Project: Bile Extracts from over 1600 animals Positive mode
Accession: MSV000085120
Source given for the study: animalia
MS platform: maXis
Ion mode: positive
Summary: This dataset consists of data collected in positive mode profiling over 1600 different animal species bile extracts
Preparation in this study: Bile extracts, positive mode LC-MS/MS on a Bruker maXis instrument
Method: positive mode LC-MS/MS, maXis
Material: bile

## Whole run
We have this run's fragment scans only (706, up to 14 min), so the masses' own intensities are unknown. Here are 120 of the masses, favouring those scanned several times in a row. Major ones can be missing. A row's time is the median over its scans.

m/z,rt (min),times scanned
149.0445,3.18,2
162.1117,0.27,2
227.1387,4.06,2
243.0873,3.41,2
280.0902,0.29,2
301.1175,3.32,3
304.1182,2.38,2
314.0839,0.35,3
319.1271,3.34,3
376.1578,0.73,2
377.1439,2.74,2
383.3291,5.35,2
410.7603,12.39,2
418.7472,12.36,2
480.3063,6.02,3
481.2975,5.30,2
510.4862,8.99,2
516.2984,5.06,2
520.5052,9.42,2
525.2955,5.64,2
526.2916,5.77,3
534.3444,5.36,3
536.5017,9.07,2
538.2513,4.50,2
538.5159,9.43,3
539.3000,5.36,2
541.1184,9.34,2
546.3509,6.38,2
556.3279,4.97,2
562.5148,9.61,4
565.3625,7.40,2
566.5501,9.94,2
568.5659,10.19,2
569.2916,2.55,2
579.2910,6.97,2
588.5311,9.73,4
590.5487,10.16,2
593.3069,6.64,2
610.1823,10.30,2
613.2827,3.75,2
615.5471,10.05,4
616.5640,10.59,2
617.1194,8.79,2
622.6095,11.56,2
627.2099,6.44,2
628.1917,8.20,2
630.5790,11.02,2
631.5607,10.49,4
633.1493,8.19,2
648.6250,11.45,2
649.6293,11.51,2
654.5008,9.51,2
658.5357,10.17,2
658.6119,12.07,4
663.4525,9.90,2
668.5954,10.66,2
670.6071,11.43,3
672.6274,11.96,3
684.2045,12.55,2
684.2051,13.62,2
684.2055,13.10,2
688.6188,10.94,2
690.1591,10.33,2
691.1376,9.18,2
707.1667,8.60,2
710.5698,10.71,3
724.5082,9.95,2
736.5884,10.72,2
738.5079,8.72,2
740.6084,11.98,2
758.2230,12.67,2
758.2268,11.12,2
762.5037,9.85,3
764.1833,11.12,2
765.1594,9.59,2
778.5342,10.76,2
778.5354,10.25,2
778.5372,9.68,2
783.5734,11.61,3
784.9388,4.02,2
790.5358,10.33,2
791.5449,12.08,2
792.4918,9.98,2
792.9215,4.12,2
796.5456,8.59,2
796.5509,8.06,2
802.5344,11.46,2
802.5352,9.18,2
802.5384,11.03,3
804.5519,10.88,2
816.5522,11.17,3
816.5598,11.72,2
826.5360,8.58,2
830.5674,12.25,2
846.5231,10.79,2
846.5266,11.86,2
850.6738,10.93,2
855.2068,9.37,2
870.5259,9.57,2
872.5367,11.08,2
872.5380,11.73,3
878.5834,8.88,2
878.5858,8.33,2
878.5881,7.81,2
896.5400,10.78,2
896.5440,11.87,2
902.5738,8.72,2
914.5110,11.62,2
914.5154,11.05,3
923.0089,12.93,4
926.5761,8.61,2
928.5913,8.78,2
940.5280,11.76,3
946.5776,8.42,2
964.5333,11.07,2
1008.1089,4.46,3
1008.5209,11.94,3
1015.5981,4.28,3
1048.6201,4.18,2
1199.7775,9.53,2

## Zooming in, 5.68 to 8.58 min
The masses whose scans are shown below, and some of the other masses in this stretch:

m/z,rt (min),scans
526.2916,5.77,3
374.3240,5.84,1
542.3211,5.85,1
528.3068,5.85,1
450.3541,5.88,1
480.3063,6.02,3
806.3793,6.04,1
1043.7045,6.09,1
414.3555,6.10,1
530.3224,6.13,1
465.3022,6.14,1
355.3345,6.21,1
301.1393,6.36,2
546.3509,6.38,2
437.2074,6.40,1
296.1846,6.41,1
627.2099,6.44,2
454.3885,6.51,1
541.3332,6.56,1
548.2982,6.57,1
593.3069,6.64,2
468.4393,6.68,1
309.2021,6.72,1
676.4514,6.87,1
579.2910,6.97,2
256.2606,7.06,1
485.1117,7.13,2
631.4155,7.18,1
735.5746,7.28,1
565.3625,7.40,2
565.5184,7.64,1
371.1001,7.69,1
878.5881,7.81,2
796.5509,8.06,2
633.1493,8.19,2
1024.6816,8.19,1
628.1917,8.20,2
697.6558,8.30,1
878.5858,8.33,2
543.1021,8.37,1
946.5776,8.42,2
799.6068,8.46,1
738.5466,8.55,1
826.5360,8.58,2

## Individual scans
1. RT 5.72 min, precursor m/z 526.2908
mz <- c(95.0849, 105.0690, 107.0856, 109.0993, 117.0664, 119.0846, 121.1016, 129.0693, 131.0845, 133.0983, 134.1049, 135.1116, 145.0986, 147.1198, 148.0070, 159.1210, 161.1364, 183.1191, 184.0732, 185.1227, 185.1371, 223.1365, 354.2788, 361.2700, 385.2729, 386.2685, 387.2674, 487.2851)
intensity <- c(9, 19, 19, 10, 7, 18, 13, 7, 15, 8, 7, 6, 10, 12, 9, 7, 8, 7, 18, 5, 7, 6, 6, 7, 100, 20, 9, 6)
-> Composition C27H45NO7P+; not identified further. (p = 0.98). Likely class: Glycerophospholipids. A better scan would help confirm this.
Annotated peaks: 95.0849: C7H11+ | 105.0690: C8H9+ | 107.0856: C8H11+ | 119.0846: C9H11+ | 121.1016: C9H13+ | 129.0693: C10H9+ | 131.0845: C10H11+ | 184.0732: C5H15NO4P+ | 361.2700: C23H37O3+ | 385.2729: C25H37O3+ | 487.2851: C25H44O7P+ (loss of C2HN)

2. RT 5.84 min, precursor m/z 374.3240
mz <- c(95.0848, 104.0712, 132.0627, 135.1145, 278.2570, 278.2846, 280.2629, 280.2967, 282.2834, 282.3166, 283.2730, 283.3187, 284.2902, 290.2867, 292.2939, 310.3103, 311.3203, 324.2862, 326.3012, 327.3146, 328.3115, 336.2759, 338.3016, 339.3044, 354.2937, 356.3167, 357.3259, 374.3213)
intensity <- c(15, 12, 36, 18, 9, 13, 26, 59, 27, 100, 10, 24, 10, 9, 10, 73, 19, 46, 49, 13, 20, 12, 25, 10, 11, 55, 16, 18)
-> Best ion formula, uncertain: C21H44NO4+. (p = 0.57).
Annotated peaks: 95.0848: C7H11+ | 104.0712: C4H10NO2+ | 278.2846: C19H36N+ | 280.2629: C18H34NO+ | 282.3166: C19H40N+ (loss of C2H4O4) | 310.3103: C20H40NO+ (loss of CH2O2 + H2O) | 324.2862: C20H38NO2+ | 338.3016: C21H40NO2+ (loss of 2 H2O) | 356.3167: C21H42NO3+ (loss of H2O)

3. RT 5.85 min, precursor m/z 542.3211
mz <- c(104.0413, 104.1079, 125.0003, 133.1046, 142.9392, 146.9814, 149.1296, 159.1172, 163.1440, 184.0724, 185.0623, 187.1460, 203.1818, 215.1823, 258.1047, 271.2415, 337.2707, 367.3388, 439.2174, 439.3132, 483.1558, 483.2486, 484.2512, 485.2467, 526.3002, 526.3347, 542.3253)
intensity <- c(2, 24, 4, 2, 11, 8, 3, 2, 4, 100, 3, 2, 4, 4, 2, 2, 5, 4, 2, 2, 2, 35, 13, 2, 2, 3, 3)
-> Composition C26H50NNaO7P+; not identified further. (p = 0.97). Likely class: Glycerophospholipids.
Annotated peaks: 104.1079: C5H14NO+ | 146.9814: C2H5NaO4P+ | 483.2486: C23H41NaO7P+ (loss of C3H9N) | 542.3253: precursor

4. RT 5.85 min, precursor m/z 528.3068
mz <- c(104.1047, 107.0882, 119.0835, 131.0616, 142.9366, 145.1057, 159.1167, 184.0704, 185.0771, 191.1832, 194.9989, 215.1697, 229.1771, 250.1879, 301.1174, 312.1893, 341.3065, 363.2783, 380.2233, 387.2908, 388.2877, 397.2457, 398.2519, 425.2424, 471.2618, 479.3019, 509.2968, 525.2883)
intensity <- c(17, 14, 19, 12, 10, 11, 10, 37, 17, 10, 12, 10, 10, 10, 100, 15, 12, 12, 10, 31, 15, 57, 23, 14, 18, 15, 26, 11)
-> Composition C27H47NO7P+; not identified further. A better scan would help confirm this.

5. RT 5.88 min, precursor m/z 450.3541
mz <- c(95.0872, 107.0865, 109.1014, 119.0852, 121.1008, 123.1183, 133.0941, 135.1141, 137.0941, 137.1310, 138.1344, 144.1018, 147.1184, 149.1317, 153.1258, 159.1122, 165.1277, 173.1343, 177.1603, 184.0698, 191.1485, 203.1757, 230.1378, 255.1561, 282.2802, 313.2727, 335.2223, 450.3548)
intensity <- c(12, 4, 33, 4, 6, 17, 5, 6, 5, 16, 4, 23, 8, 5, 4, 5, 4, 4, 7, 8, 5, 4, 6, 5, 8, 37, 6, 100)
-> Best ion formula, uncertain: C27H48NO4+. (p = 0.52).
Annotated peaks: 107.0865: C8H11+ | 109.1014: C8H13+ | 119.0852: C9H11+ | 121.1008: C9H13+ | 137.1310: C10H17+ | 144.1018: C7H14NO2+ | 149.1317: C11H17+ | 153.1258: C10H17O+ | 165.1277: C11H17O+ | 230.1378: C11H20NO4+ | 282.2802: C18H36NO+ | 313.2727: C19H37O3+ | 335.2223: C20H31O4+ | 450.3548: precursor

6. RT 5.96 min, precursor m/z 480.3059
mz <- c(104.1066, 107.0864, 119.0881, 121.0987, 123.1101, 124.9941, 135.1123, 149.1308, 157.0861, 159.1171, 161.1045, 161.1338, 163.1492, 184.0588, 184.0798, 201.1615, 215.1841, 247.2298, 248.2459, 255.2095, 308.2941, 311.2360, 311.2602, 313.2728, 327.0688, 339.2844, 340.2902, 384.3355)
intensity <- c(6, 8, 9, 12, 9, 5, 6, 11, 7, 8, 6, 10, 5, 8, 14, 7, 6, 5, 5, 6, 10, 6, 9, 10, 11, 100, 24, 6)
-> Composition C23H47NO7P+; not identified further.

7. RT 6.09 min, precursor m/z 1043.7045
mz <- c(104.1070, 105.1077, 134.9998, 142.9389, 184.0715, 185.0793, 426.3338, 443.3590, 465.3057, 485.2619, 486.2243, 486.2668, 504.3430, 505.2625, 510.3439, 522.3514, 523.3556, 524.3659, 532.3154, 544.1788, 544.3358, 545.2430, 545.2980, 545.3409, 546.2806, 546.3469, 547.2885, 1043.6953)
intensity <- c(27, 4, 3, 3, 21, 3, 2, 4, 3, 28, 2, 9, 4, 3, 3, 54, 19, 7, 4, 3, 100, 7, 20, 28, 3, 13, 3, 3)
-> Composition C52H105N2O14P2+; not identified further. A better scan would help confirm this. Some main peaks are unassigned, so the spectrum may be mixed.

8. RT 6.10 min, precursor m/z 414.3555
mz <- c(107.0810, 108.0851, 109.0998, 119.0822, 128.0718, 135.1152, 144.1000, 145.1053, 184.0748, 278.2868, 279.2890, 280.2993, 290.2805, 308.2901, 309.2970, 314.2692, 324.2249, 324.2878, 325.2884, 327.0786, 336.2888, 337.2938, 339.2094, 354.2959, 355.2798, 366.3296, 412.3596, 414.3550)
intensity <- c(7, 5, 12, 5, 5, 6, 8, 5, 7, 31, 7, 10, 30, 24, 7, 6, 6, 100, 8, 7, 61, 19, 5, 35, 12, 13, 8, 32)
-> Best ion formula, uncertain: C24H48NO4+. (p = 0.73).
Annotated peaks: 109.0998: C8H13+ | 128.0718: C6H10NO2+ | 135.1152: C10H15+ | 280.2993: C19H38N+ | 314.2692: C18H36NO3+ | 324.2878: C20H38NO2+ (loss of C4H10O2) | 336.2888: C21H38NO2+ | 414.3550: precursor

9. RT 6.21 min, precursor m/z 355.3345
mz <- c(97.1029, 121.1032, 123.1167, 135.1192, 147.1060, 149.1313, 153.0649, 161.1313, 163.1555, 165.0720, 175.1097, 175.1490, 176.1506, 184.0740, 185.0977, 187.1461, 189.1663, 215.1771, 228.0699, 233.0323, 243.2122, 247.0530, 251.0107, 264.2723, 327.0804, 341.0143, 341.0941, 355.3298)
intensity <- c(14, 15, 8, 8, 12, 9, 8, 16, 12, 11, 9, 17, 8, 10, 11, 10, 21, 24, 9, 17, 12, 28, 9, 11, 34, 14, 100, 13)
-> Mass differences fit C3H9NO2 to 264.2723. Fragments with one fitting formula: 123.1167 C9H15+. Formula: undetermined. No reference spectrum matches.

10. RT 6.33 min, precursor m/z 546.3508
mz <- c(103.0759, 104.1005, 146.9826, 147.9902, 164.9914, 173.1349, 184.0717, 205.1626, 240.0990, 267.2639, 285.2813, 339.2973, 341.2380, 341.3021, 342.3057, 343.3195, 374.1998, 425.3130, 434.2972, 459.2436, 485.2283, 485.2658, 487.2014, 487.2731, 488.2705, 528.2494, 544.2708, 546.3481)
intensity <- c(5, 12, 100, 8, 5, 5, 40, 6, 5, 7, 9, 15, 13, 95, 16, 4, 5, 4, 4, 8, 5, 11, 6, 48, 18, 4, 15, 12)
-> Ion C26H54NNaO7P+, likely [M+Na]+ of C26H54NO7P; structure open. (p = 0.73). Likely class: Glycerophospholipids.
Annotated peaks: 103.0759: C5H11O2+ | 164.9914: C2H7NaO5P+ | 341.3021: C21H41O3+ | 343.3195: C21H43O3+ | 425.3130: C23H47NaO3P+ | 434.2972: C20H46NNaO5P+ | 459.2436: C21H41NaO7P+ (loss of C5H13N) | 488.2705: C22H44NNaO7P+ (loss of C4H10) | 546.3481: precursor

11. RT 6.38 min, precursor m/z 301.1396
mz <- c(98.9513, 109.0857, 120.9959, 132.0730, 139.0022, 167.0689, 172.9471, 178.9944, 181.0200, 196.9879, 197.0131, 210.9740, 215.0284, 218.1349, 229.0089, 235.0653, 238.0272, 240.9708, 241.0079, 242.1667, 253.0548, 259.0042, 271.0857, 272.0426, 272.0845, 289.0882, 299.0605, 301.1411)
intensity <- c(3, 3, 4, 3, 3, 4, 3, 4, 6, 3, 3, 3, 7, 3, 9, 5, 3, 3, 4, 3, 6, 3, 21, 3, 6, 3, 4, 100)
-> Best ion formula, uncertain: C16H22NaO4+. A better scan would help confirm this.

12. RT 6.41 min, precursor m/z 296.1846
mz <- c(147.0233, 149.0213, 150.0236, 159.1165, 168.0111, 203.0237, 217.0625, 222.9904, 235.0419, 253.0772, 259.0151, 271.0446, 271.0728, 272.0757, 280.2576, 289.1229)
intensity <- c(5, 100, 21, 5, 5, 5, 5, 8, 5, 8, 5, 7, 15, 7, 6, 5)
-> Composition C16H26NO4+; not identified further. Some main peaks are unassigned, so the spectrum may be mixed.

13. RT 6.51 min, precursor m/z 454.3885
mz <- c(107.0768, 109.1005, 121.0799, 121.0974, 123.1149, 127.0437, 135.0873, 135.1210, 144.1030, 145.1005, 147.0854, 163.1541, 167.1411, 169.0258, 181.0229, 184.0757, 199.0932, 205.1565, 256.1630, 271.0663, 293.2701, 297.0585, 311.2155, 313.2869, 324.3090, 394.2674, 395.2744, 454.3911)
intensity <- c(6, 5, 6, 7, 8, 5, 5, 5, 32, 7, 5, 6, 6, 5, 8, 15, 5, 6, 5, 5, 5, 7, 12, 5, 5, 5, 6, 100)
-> Fragments with one fitting formula: 163.1541 C6H19N4O+, 144.1030 C7H14NO2+. Formula: undetermined. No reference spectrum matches.

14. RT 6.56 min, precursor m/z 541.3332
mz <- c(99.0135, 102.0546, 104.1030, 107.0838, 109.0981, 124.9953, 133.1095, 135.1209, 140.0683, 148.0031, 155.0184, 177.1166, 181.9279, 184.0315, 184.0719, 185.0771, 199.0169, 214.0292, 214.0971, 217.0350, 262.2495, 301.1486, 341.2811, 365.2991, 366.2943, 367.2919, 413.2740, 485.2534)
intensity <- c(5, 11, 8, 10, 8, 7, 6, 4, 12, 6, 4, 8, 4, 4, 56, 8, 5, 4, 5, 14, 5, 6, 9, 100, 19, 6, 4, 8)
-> Best ion formula, uncertain: C25H51NO9P+. What was isolated is the M+1 isotope of that ion. (p = 0.52)

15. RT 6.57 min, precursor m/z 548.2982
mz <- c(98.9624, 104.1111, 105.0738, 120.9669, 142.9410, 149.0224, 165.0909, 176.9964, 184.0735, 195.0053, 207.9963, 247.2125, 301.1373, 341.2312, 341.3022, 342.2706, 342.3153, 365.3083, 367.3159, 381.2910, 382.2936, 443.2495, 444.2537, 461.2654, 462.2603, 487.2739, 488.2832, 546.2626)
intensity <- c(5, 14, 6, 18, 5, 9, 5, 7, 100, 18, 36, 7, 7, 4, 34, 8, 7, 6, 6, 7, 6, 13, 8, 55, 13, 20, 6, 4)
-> Best ion formula, uncertain: C24H48NNaO9P+. (p = 0.58).
Annotated peaks: 120.9669: C2H2O4P+ | 149.0224: C8H5O3+ | 165.0909: C10H13O2+ | 207.9963: C3H8NNaO6P+ | 341.3022: C21H41O3+ | 342.3153: C22H41NNa+ | 367.3159: C21H44NaO3+ | 443.2495: C21H41NaO6P+

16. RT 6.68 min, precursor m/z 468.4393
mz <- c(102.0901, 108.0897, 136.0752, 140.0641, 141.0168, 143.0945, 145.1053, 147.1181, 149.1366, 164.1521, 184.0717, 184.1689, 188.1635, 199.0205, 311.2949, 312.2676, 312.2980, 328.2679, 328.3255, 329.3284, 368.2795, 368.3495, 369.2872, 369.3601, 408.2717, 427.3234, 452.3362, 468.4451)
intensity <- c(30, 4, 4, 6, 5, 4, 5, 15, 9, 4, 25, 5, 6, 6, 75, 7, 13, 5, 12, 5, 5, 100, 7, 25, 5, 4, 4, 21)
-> Tentatively CCCCCCCCCCCCCCCCCC(=O)OCCN1C(C)(C)CC(O)CC1(C)C or a related isomer (C29H57NO3, [M+H]+). (p = 0.70). Likely class: Fatty Acyls. A better scan would help confirm this.
Annotated peaks: 102.0901: C5H12NO+ | 184.1689: C11H22NO+ | 188.1635: C10H22NO2+ | 311.2949: C20H39O2+ | 368.3495: C23H46NO2+ | 468.4451: precursor

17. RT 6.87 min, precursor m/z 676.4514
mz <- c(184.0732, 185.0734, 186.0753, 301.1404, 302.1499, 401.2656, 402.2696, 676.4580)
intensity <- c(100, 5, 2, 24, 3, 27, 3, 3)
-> Ion C35H67NO9P+, likely [M+H]+ of C35H66NO9P; structure open. (p = 0.79). Likely class: Glycerophospholipids.
Annotated peaks: 184.0732: C5H15NO4P+ | 401.2656: C18H42O7P+ | 676.4580: precursor

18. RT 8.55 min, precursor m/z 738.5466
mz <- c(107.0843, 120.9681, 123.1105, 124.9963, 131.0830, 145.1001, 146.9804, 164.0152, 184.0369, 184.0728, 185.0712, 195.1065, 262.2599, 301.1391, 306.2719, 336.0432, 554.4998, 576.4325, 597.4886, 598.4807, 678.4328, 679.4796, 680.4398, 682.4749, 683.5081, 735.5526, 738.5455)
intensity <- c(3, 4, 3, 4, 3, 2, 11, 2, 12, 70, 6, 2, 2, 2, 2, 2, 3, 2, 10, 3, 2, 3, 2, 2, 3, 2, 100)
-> Probably PC O-34:5, C42H76NO7P, as [M+H]+. A better scan would help confirm this. (p = 0.76).
Annotated peaks: 120.9681: C2H2O4P+ | 184.0369: C4H11NO5P+ | 184.0728: C5H15NO4P+ | 738.5455: precursor

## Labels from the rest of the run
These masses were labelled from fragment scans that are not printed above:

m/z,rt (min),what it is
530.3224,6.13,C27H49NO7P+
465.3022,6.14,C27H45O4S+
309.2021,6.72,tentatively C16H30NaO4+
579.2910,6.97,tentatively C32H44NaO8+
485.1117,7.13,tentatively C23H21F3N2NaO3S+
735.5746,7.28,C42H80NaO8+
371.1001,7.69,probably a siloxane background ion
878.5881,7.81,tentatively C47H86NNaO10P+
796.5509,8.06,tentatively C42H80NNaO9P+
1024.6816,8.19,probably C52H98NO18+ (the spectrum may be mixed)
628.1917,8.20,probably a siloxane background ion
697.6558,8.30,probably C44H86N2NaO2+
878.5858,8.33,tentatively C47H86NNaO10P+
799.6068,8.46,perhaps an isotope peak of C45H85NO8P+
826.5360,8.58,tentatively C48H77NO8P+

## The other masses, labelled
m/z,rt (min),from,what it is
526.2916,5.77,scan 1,probably C27H45NO7P+
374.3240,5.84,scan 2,tentatively C21H44NO4+
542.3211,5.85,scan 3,C26H50NNaO7P+
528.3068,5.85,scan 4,probably C27H47NO7P+
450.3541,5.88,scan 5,tentatively C27H48NO4+
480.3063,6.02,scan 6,probably C23H47NO7P+
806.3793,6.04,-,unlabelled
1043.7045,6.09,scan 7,probably C52H105N2O14P2+ (the spectrum may be mixed)
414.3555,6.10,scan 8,tentatively C24H48NO4+
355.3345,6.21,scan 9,unlabelled
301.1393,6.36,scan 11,tentatively C16H22NaO4+
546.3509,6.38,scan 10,probably C26H54NO7P [M+Na]+
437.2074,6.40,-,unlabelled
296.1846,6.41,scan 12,probably C16H26NO4+ (the spectrum may be mixed)
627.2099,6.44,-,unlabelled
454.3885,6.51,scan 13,unlabelled
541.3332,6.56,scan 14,perhaps an isotope peak of C25H51NO9P+
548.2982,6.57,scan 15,tentatively C24H48NNaO9P+
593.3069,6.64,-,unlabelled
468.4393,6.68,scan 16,"tentatively CCCCCCCCCCCCCCCCCC(=O)OCCN1C(C)(C)CC(O)CC1(C)C or an isomer, C29H57NO3 [M+H]+, usually a lab contaminant"
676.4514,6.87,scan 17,probably C35H66NO9P [M+H]+
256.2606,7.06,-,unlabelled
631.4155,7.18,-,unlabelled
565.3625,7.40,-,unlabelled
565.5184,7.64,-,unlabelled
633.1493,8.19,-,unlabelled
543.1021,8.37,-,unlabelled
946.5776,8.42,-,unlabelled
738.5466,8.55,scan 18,"likely PC O-34:5, C42H76NO7P [M+H]+"